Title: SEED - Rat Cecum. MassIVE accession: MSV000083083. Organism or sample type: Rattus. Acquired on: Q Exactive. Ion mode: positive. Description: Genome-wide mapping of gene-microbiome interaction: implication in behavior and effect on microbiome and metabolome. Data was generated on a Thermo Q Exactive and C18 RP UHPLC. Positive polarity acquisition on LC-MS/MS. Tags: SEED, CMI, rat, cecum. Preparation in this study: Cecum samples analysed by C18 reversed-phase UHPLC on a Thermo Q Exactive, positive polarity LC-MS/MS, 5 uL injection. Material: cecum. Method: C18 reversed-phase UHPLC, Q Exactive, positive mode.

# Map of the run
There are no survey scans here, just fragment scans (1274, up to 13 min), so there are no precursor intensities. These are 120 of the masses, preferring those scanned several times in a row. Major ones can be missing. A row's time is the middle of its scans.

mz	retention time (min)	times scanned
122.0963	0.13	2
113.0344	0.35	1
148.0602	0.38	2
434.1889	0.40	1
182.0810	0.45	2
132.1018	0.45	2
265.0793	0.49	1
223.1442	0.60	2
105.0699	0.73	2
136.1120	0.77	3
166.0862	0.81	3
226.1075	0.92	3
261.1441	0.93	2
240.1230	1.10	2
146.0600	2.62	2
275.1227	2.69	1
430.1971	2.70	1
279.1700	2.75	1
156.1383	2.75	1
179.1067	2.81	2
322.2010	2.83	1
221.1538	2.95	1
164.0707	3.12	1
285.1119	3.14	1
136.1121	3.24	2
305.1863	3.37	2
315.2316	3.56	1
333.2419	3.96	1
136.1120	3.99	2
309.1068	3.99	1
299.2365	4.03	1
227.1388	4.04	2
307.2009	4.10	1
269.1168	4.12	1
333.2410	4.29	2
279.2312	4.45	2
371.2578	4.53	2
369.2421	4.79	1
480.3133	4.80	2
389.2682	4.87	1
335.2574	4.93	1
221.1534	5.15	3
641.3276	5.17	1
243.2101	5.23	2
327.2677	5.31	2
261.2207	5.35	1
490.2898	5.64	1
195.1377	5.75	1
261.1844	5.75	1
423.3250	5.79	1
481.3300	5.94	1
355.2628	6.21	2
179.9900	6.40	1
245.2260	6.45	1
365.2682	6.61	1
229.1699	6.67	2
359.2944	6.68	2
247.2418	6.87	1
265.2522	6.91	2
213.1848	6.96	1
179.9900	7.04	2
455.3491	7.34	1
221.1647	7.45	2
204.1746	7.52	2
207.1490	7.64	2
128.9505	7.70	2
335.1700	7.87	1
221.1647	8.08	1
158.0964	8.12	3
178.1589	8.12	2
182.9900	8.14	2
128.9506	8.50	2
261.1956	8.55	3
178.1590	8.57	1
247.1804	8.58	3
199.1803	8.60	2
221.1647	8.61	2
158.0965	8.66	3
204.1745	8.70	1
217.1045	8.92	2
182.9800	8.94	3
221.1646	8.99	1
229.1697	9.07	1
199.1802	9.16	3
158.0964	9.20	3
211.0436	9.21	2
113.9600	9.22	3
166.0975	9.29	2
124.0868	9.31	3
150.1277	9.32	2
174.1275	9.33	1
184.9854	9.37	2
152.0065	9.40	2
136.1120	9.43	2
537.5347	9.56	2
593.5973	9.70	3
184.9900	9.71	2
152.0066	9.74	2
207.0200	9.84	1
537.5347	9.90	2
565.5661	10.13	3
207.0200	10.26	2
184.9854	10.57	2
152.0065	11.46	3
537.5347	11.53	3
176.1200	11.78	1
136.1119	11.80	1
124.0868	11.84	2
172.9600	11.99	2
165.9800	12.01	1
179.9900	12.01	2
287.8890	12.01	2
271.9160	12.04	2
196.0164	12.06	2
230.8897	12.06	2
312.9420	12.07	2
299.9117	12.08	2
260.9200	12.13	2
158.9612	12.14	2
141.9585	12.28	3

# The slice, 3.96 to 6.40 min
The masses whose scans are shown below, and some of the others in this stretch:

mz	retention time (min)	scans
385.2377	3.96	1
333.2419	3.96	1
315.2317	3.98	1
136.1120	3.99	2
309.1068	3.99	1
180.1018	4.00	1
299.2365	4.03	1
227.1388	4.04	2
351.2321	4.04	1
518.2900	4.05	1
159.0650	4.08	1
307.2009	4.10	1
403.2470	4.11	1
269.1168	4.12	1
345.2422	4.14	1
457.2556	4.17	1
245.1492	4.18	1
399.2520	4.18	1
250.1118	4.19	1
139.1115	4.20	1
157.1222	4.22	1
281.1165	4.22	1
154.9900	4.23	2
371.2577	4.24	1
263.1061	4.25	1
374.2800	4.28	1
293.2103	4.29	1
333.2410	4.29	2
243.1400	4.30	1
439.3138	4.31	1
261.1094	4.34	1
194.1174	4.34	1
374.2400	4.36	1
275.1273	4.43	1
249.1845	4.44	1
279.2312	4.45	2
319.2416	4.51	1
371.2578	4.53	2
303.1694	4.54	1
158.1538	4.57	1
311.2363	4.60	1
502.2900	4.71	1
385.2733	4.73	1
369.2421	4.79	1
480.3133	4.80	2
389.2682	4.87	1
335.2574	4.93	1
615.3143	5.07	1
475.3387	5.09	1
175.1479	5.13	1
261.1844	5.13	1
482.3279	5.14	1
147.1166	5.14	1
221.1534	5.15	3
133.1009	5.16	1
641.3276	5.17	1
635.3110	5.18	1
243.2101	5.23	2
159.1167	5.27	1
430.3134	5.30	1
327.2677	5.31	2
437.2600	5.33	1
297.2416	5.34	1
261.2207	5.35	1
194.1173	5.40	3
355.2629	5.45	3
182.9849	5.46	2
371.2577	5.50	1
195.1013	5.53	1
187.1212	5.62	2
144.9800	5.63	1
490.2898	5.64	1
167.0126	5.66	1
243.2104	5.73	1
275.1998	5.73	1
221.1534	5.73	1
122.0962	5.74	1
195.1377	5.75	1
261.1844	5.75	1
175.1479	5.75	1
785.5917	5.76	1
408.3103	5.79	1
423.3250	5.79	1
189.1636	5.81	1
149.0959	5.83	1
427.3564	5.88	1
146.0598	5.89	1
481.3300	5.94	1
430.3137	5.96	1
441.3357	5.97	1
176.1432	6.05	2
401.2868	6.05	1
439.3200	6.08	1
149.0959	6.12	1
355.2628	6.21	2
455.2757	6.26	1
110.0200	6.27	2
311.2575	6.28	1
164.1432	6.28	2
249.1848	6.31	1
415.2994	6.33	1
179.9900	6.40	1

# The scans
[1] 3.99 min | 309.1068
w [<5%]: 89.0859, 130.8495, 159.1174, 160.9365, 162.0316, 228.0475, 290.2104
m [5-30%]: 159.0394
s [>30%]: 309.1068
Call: Tentative formulas, best first: C14H17N2O6+, score 0.10.

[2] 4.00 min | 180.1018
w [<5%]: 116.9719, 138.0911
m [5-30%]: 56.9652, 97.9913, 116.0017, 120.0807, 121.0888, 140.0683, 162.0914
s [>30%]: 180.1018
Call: Composition C10H14NO2+; not identified further.

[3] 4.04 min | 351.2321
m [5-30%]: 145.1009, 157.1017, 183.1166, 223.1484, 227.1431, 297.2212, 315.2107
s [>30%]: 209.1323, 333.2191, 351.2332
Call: Ion formula probably C24H31O2+. (p = 0.73).
Chance of each structure for C24H34O4 [M+H-2H2O]+: 12alpha-hydroxy-3-oxochola-4,6-dien-24-oate, CC(CCC(=O)O)C1CCC2C3C=CC4=CC(=O)CCC4(C)C3CC(O)C12C (0.14); none of these (0.86)
Fragment ions: 351.2332 precursor; 315.2107 C24H27+ (loss of 2 H2O); 297.2212 C21H29O+ (loss of C3H2O); 227.1431 C16H19O+; 223.1484 C17H19+; 209.1323 C16H17+; 183.1166 C14H15+; 157.1017 C12H13+; 145.1009 C11H13+

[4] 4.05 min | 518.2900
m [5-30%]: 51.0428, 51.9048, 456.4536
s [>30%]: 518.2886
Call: Ion formula probably C27H45NNaO5S+. A better scan would help confirm this.

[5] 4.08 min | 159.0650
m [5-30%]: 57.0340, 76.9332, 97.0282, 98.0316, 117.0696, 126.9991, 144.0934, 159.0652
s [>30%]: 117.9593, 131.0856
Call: Ion formula probably C7H11O4+. A better scan would help confirm this.

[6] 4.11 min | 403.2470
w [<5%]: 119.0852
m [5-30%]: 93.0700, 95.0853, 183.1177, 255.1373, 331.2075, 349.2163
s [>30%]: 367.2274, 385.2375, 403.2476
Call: Tentatively Gamabufotalin, CC12CCC(O)CC1CCC1C2C(O)CC2(C)C(c3ccc(=O)oc3)CCC12O or a related isomer (C24H34O5, [M+H]+). (p = 0.64). Likely class: Steroids and steroid derivatives.
Chance of each structure for C24H34O5 [M+H]+: Gamabufotalin, CC12CCC(O)CC1CCC1C2C(O)CC2(C)C(c3ccc(=O)oc3)CCC12O (0.38); Telocinobufagin, CC12CCC(O)CC1(O)CCC1C2CCC2(C)C(c3ccc(=O)oc3)CCC12O (0.16); CC12CCC(O)CC1CCC1C2(O)CCC2(C)C(c3ccc(=O)oc3)CCC12O (0.06); Bufogenin B, CC12CCC(O)CC1CCC1C2CCC2(C)C(c3ccc(=O)oc3)C(O)CC12O (0.03); 12alpha-hydroxybufalin, CC12CCC(O)CC1CCC1C2CC(O)C2(C)C(c3ccc(=O)oc3)CCC12O (0.03); none of these (0.34)
Fragment ions: 403.2476 precursor; 385.2375 C24H33O4+ (loss of H2O); 367.2274 C24H31O3+ (loss of 2 H2O); 349.2163 C24H29O2+ (loss of 3 H2O); 255.1373 C17H19O2+; 119.0852 C9H11+; 95.0853 C7H11+; 93.0700 C7H9+

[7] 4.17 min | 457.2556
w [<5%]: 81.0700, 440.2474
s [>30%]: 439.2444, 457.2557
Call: C25H38NaO6+; most likely C25H38O6 as [M+Na]+. No structure assigned. (p = 0.92).
Fragment ions: 457.2557 precursor; 439.2444 C25H36NaO5+ (loss of H2O); 81.0700 C6H9+

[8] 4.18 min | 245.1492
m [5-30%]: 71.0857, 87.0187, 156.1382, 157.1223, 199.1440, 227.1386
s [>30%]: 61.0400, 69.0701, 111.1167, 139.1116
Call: [M+H]+ of C11H20N2O4; best candidate, uncertain: 2-(carbamoylcarbamoyl)-2-ethyl-3-methylhexanoic acid, CCCC(C)C(CC)(C(=O)O)C(=O)NC(N)=O. (p = 0.67). Likely class: Carboxylic acids and derivatives.
Chance of each structure for C11H20N2O4 [M+H]+: 2-(carbamoylcarbamoyl)-2-ethyl-3-methylhexanoic acid, CCCC(C)C(CC)(C(=O)O)C(=O)NC(N)=O (0.67); none of these (0.33)
Fragment ions: 227.1386 C11H19N2O3+ (loss of H2O); 199.1440 C10H19N2O2+ (loss of CH2O2); 157.1223 C9H17O2+ (loss of C2H4N2O2); 156.1382 C9H18NO+ (loss of C2H3NO3); 139.1116 C9H15O+; 111.1167 C8H15+; 87.0187 C2H3N2O2+; 71.0857 C5H11+; 69.0701 C5H9+

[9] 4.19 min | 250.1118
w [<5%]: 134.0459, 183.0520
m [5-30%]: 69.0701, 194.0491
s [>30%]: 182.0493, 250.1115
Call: [M+H]+ of C11H15N5S; best candidate, uncertain: N-(3-methylbut-2-enyl)-2-methylsulfanyl-7H-purin-6-amine, CSc1nc(NCC=C(C)C)c2[nH]cnc2n1. (p = 0.62).
Chance of each structure for C11H15N5S [M+H]+: N-(3-methylbut-2-enyl)-2-methylsulfanyl-7H-purin-6-amine, CSc1nc(NCC=C(C)C)c2[nH]cnc2n1 (0.62); none of these (0.38)
Fragment ions: 250.1115 precursor; 194.0491 C7H8N5S+ (loss of C4H8); 182.0493 C6H8N5S+ (loss of C5H8); 134.0459 C5H4N5+; 69.0701 C5H9+

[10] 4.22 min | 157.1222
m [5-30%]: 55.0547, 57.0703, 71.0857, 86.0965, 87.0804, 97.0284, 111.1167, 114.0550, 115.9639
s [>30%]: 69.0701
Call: Losses from the precursor: CH2O2 to 111.1167. Fragments with one fitting formula: 111.1167 C8H15+, 87.0804 C5H11O+, 86.0965 C5H12N+, 71.0857 C5H11+, 69.0701 C5H9+, 57.0703 C4H9+, 55.0547 C4H7+.

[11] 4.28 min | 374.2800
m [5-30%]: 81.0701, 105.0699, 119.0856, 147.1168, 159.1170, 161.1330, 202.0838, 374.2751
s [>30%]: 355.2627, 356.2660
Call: Fragments with one fitting formula: 161.1330 C12H17+, 159.1170 C12H15+, 147.1168 C11H15+, 119.0856 C9H11+, 105.0699 C8H9+, 81.0701 C6H9+.

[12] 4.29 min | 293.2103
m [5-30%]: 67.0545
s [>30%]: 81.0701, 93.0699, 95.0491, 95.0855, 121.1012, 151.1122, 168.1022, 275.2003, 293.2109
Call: Composition C18H29O3+; not identified further. (p = 1.00). Likely class: Fatty Acyls.
Fragment ions: 293.2109 precursor; 275.2003 C18H27O2+ (loss of H2O); 151.1122 C10H15O+; 121.1012 C9H13+; 95.0855 C7H11+; 95.0491 C6H7O+; 93.0699 C7H9+; 81.0701 C6H9+; 67.0545 C5H7+

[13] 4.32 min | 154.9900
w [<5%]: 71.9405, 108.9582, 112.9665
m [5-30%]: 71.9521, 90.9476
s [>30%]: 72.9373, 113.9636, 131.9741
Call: Likely inorganic or metal-containing ion. (p = 0.80)

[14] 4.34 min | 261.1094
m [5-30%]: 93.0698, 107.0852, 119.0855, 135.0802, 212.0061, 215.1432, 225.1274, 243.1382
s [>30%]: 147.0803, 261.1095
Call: C13H18NaO4+; most likely C13H18O4 as [M+Na]+. No structure assigned. (p = 0.73).
Fragment ions: 261.1095 precursor; 147.0803 C10H11O+; 135.0802 C9H11O+; 119.0855 C9H11+; 107.0852 C8H11+; 93.0698 C7H9+

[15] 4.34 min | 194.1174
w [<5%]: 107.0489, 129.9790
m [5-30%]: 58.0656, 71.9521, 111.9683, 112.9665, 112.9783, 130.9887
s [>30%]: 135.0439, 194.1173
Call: C11H16NO2+; most likely C11H16NO2 as [M]+. No structure assigned. (p = 0.81).
Chance of each structure for C11H16NO2 [M]+: (4-carboxyphenyl)methyl-trimethylazanium, C[N+](C)(C)Cc1ccc(C(=O)O)cc1 (0.48); (3-carboxyphenyl)methyl-trimethylazanium, C[N+](C)(C)Cc1cccc(C(=O)O)c1 (0.03); none of these (0.49)
Fragment ions: 194.1173 precursor; 135.0439 C8H7O2+ (loss of C3H9N); 107.0489 C7H7O+ (loss of C4H9NO); 58.0656 C3H8N+

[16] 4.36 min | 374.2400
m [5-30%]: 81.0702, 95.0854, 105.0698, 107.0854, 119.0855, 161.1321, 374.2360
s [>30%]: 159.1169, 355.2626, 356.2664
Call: Fragments with one fitting formula: 161.1321 C12H17+, 159.1169 C12H15+, 119.0855 C9H11+, 107.0854 C8H11+, 105.0698 C8H9+, 95.0854 C7H11+, 81.0702 C6H9+.

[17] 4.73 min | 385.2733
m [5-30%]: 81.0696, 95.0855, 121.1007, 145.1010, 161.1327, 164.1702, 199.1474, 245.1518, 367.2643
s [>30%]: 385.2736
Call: Composition C25H37O3+; not identified further. (p = 0.98).
Fragment ions: 385.2736 precursor; 367.2643 C25H35O2+ (loss of H2O); 199.1474 C15H19+; 161.1327 C12H17+; 145.1010 C11H13+; 121.1007 C9H13+; 95.0855 C7H11+; 81.0696 C6H9+

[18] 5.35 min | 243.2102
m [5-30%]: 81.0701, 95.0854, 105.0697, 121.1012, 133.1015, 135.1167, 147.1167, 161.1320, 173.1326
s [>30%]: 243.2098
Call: Composition C18H27+; not identified further. (p = 1.00).
Chance of each structure for C18H28O [M+H-H2O]+: CCC=CCC=CCC=CC=CC(O)CC=CCC (in silico) (0.04); CCC=CCC=CC=CC(O)CC=CCC=CCC (in silico) (0.03); CCC=CCC=CCC=CCC=CC=CC(O)CC (in silico) (0.03); none of these (0.90)
Fragment ions: 243.2098 precursor; 173.1326 C13H17+ (loss of C5H10); 161.1320 C12H17+ (loss of C6H10); 147.1167 C11H15+ (loss of C7H12); 135.1167 C10H15+; 133.1015 C10H13+; 121.1012 C9H13+; 105.0697 C8H9+; 95.0854 C7H11+; 81.0701 C6H9+

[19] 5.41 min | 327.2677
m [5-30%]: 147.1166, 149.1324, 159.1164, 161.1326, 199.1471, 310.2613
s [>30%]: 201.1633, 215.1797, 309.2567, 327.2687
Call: Composition C23H35O+; not identified further. (p = 0.98).
Chance of each structure: C=C1C=CCC23CCC4C(CCC5CC(O)CCC54C)C2CCC13 as [M+H]+ (0.18); C#CC(C)C1CCC2C3CC=C4CC(O)CCC4(C)C3CCC12C as [M+H]+ (0.09); CC1CC(O)CC2CCC3=C4CCC5CCCCC5C4=CCC3C12 as [M+H]+ (0.05); C=C=CC(O)C1CCC2C3CCC4CC(O)CCC4(C)C3CCC12C as [M+H-H2O]+ (0.04); none of these (0.64)
Fragment ions: 327.2687 precursor; 309.2567 C23H33+ (loss of H2O); 215.1797 C16H23+; 201.1633 C15H21+; 199.1471 C15H19+; 161.1326 C12H17+; 159.1164 C12H15+; 149.1324 C11H17+; 147.1166 C11H15+

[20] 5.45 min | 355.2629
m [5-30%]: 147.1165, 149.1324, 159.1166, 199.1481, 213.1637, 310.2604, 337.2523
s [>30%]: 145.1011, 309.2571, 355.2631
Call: Composition C24H35O2+; not identified further. (p = 1.00).
Fragment ions: 355.2631 precursor; 337.2523 C24H33O+ (loss of H2O); 309.2571 C23H33+ (loss of CH2O2); 213.1637 C16H21+; 199.1481 C15H19+; 159.1166 C12H15+; 149.1324 C11H17+; 147.1165 C11H15+; 145.1011 C11H13+

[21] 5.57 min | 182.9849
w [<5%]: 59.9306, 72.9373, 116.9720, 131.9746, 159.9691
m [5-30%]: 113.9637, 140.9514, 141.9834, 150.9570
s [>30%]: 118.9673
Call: Likely inorganic or metal-containing ion. (p = 0.80)

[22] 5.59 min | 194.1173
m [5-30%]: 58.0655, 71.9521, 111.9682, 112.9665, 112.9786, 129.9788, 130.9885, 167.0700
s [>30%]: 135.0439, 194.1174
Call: C11H16NO2+; most likely C11H16NO2 as [M]+. No structure assigned.

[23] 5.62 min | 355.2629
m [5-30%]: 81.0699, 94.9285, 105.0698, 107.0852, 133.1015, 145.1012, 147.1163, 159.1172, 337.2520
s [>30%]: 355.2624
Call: Composition C24H35O2+; not identified further. (p = 1.00).
Fragment ions: 355.2624 precursor; 337.2520 C24H33O+ (loss of H2O); 159.1172 C12H15+; 147.1163 C11H15+; 145.1012 C11H13+; 133.1015 C10H13+; 107.0852 C8H11+; 105.0698 C8H9+; 81.0699 C6H9+

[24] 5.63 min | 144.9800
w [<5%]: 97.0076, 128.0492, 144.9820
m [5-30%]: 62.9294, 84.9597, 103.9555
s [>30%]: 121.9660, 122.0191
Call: Likely inorganic or metal-containing ion. (p = 0.80)

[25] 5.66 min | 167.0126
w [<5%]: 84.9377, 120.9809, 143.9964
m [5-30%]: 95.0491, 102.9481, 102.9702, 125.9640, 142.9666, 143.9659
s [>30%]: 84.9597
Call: Likely inorganic or metal-containing ion. (p = 0.80)

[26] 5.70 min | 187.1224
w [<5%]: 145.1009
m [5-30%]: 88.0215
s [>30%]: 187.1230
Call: Ion formula probably C12H15N2+. A better scan would help confirm this.

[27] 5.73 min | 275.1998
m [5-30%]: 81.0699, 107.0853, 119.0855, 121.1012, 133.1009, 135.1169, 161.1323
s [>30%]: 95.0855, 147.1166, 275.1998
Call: Composition C18H27O2+; not identified further. (p = 1.00).
Fragment ions: 275.1998 precursor; 161.1323 C12H17+; 147.1166 C11H15+; 135.1169 C10H15+; 133.1009 C10H13+; 121.1012 C9H13+; 119.0855 C9H11+; 107.0853 C8H11+; 95.0855 C7H11+; 81.0699 C6H9+

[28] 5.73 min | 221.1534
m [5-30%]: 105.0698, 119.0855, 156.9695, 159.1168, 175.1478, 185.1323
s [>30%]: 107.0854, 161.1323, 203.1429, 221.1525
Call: Composition C14H21O2+; not identified further. (p = 1.00).
Fragment ions: 221.1525 precursor; 203.1429 C14H19O+ (loss of H2O); 185.1323 C14H17+ (loss of 2 H2O); 175.1478 C13H19+ (loss of CH2O2); 161.1323 C12H17+ (loss of C2H4O2); 159.1168 C12H15+ (loss of C2H6O2); 119.0855 C9H11+; 107.0854 C8H11+; 105.0698 C8H9+

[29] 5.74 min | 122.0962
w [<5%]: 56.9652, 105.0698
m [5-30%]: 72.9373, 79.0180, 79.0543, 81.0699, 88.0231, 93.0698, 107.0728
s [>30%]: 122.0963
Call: Composition C8H12N+; not identified further. (p = 1.00).
Fragment ions: 122.0963 precursor; 107.0728 C7H9N+•; 105.0698 C8H9+ (loss of NH3); 93.0698 C7H9+ (loss of CH3N); 81.0699 C6H9+ (loss of C2H3N); 79.0543 C6H7+ (loss of C2H5N)

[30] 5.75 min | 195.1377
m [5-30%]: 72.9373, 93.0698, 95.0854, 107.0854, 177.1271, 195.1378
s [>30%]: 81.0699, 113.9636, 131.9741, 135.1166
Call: C12H19O2+; most likely C12H18O2 as [M+H]+. No structure assigned. (p = 0.96).
Fragment ions: 195.1378 precursor; 177.1271 C12H17O+ (loss of H2O); 135.1166 C10H15+ (loss of C2H4O2); 107.0854 C8H11+ (loss of C4H8O2); 95.0854 C7H11+; 93.0698 C7H9+; 81.0699 C6H9+

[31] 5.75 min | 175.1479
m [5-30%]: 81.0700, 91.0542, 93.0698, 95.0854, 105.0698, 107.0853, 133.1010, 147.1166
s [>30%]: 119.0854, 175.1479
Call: Composition C13H19+; not identified further. (p = 1.00).
Chance of each structure for C13H20O [M+H-H2O]+: 2,5,5-trimethyl-1,3,6,7-tetrahydronaphthalen-2-ol, CC1(O)CC=C2C(=CCCC2(C)C)C1 (0.12); CC1=CC2=CC(O)CC(C)(C)C2CC1 (in silico) (0.03); none of these (0.85)
Fragment ions: 175.1479 precursor; 147.1166 C11H15+ (loss of C2H4); 133.1010 C10H13+ (loss of C3H6); 119.0854 C9H11+ (loss of C4H8); 107.0853 C8H11+ (loss of C5H8); 105.0698 C8H9+ (loss of C5H10); 95.0854 C7H11+ (loss of C6H8); 93.0698 C7H9+ (loss of C6H10); 91.0542 C7H7+ (loss of C6H12); 81.0700 C6H9+ (loss of C7H10)

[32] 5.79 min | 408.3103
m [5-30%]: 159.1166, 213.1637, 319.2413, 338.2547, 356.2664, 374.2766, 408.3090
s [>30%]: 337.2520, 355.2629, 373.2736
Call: Tentatively 7alpha-hydroxy-3-oxo-5beta-cholan-24-oate, CC(CCC(=O)O)C1CCC2C3C(O)CC4CC(=O)CCC4(C)C3CCC12C or a related isomer (C24H38O4, [M+NH4]+). (p = 0.68).
Fragment ions: 408.3090 precursor; 373.2736 C24H37O3+ (loss of H2O + NH3); 355.2629 C24H35O2+ (loss of 2 H2O + NH3); 337.2520 C24H33O+; 319.2413 C24H31+; 213.1637 C16H21+; 159.1166 C12H15+

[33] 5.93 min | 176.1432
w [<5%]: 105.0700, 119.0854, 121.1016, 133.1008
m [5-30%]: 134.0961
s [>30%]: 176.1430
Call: Composition C12H18N+; not identified further. (p = 0.99).
Fragment ions: 176.1430 precursor; 134.0961 C9H12N+ (loss of C3H6); 133.1008 C10H13+ (loss of C2H5N); 121.1016 C9H13+ (loss of C3H5N); 119.0854 C9H11+ (loss of C3H7N); 105.0700 C8H9+ (loss of C4H9N)

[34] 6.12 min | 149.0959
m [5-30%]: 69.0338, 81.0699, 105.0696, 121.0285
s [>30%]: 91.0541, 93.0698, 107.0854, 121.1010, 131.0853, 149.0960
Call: Composition C10H13O+; not identified further. (p = 1.00).
Fragment ions: 149.0960 precursor; 131.0853 C10H11+ (loss of H2O); 121.1010 C9H13+ (loss of CO); 107.0854 C8H11+ (loss of C2H2O); 105.0696 C8H9+ (loss of C2H4O); 93.0698 C7H9+ (loss of C3H4O); 91.0541 C7H7+ (loss of C3H6O); 81.0699 C6H9+ (loss of C4H4O); 69.0338 C4H5O+ (loss of C6H8)

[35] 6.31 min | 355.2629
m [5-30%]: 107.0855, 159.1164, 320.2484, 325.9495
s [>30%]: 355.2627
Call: Ion formula probably C24H35O2+. (p = 0.82).
Chance of each structure for C24H34O2 [M+H]+: CCC(=O)C1C(C)CC2C3C(=CCC21C)C1(C)CCC(=O)C=C1CC3C (0.12); C=C1C(C)C23CC1(C)C(C)C(C)C2C12C=CC(C)C(C)(C(=O)O1)C2C3C (0.05); 5beta-Chola-3,8(14),11-trien-24-oic Acid, CC(CCC(=O)O)C1CCC2=C3CCC4C=CCCC4(C)C3C=CC21C (0.04); none of these (0.79)
Fragment ions: 355.2627 precursor; 320.2484 C24H32+•; 159.1164 C12H15+; 107.0855 C8H11+

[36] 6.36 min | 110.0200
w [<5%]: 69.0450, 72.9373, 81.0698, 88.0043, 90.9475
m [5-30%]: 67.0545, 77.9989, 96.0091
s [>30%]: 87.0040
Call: Likely inorganic or metal-containing ion. A better scan would help confirm this. (p = 0.90)

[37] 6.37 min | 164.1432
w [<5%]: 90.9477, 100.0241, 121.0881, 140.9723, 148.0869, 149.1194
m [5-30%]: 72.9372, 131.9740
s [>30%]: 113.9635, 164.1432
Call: Likely inorganic or metal-containing ion. (p = 0.80)

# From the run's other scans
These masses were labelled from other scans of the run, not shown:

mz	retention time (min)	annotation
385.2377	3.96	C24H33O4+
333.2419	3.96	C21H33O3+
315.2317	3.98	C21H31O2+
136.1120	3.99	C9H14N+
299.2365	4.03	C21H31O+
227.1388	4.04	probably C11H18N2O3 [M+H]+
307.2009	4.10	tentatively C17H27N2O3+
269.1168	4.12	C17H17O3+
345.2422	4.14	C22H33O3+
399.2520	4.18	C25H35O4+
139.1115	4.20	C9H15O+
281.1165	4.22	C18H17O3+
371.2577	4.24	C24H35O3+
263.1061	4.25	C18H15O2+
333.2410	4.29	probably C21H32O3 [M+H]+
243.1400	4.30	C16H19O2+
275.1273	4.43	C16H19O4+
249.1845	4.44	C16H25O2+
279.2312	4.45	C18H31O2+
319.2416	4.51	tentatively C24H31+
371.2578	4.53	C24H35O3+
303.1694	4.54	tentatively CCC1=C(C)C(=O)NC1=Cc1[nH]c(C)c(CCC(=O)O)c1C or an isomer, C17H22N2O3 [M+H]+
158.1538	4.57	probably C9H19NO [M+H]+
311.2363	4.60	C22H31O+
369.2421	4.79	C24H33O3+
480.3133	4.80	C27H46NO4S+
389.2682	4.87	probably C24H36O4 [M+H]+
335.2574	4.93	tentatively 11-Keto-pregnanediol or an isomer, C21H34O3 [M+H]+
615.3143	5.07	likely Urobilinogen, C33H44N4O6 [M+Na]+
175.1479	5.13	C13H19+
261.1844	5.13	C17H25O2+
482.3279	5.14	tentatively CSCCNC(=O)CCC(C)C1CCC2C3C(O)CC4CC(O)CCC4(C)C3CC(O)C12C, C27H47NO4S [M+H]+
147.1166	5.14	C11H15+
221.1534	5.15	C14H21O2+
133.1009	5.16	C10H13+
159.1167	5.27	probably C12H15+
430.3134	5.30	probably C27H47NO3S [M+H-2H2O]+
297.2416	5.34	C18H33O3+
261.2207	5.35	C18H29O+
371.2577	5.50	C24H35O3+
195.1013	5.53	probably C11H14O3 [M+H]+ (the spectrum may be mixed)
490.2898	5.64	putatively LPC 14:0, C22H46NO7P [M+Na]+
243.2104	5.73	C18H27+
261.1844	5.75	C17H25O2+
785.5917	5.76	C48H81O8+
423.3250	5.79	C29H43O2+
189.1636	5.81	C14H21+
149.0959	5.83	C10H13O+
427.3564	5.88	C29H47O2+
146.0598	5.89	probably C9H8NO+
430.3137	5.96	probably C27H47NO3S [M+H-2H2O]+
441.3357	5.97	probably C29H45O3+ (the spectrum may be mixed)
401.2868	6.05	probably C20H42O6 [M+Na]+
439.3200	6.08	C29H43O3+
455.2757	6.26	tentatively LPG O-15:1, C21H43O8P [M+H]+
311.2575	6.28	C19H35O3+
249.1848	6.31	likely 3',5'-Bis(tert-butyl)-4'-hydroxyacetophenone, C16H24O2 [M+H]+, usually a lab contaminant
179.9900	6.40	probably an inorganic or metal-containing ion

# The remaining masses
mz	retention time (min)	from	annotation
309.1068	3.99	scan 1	unlabelled
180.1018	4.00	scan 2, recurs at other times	probably C10H14NO2+ (perhaps background, or a peak's tail)
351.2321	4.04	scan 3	tentatively C24H31O2+
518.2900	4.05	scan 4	tentatively C27H45NNaO5S+
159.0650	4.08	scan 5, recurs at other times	tentatively C7H11O4+ (perhaps background, or a peak's tail)
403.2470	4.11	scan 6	tentatively Gamabufotalin or an isomer, C24H34O5 [M+H]+
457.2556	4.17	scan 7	probably C25H38O6 [M+Na]+
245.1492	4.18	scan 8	tentatively 2-(carbamoylcarbamoyl)-2-ethyl-3-methylhexanoic acid, C11H20N2O4 [M+H]+
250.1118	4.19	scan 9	tentatively N-(3-methylbut-2-enyl)-2-methylsulfanyl-7H-purin-6-amine, C11H15N5S [M+H]+
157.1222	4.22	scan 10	unlabelled
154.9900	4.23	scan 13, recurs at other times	probably an inorganic or metal-containing ion (perhaps background, or a peak's tail)
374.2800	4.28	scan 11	unlabelled
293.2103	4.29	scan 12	C18H29O3+
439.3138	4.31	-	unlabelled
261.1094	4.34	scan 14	probably C13H18O4 [M+Na]+
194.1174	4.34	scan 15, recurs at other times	probably C11H16NO2 [M]+ (perhaps background, or a peak's tail)
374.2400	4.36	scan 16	unlabelled
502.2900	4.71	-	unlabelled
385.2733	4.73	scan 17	C25H37O3+
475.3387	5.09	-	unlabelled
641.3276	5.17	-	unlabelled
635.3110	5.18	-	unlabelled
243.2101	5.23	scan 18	C18H27+
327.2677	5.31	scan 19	C23H35O+
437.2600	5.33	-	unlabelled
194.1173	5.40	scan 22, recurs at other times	probably C11H16NO2 [M]+ (perhaps background, or a peak's tail)
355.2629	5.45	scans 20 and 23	C24H35O2+
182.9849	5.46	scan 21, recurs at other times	probably an inorganic or metal-containing ion (perhaps background, or a peak's tail)
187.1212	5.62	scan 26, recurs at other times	tentatively C12H15N2+ (perhaps background, or a peak's tail)
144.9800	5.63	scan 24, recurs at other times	probably an inorganic or metal-containing ion (perhaps background, or a peak's tail)
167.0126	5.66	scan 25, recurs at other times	probably an inorganic or metal-containing ion (perhaps background, or a peak's tail)
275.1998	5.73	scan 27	C18H27O2+
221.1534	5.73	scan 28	C14H21O2+
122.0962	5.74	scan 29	C8H12N+
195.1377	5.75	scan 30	probably C12H18O2 [M+H]+
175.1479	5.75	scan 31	C13H19+
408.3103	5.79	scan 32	tentatively 7alpha-hydroxy-3-oxo-5beta-cholan-24-oate or an isomer, C24H38O4 [M+NH4]+
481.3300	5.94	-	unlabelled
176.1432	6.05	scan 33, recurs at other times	C12H18N+ (perhaps background, or a peak's tail)
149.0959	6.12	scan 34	C10H13O+
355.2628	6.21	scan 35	tentatively C24H35O2+
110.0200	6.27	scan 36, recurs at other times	probably an inorganic or metal-containing ion (perhaps background, or a peak's tail)
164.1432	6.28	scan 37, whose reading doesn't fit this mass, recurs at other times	unlabelled (perhaps background, or a peak's tail)
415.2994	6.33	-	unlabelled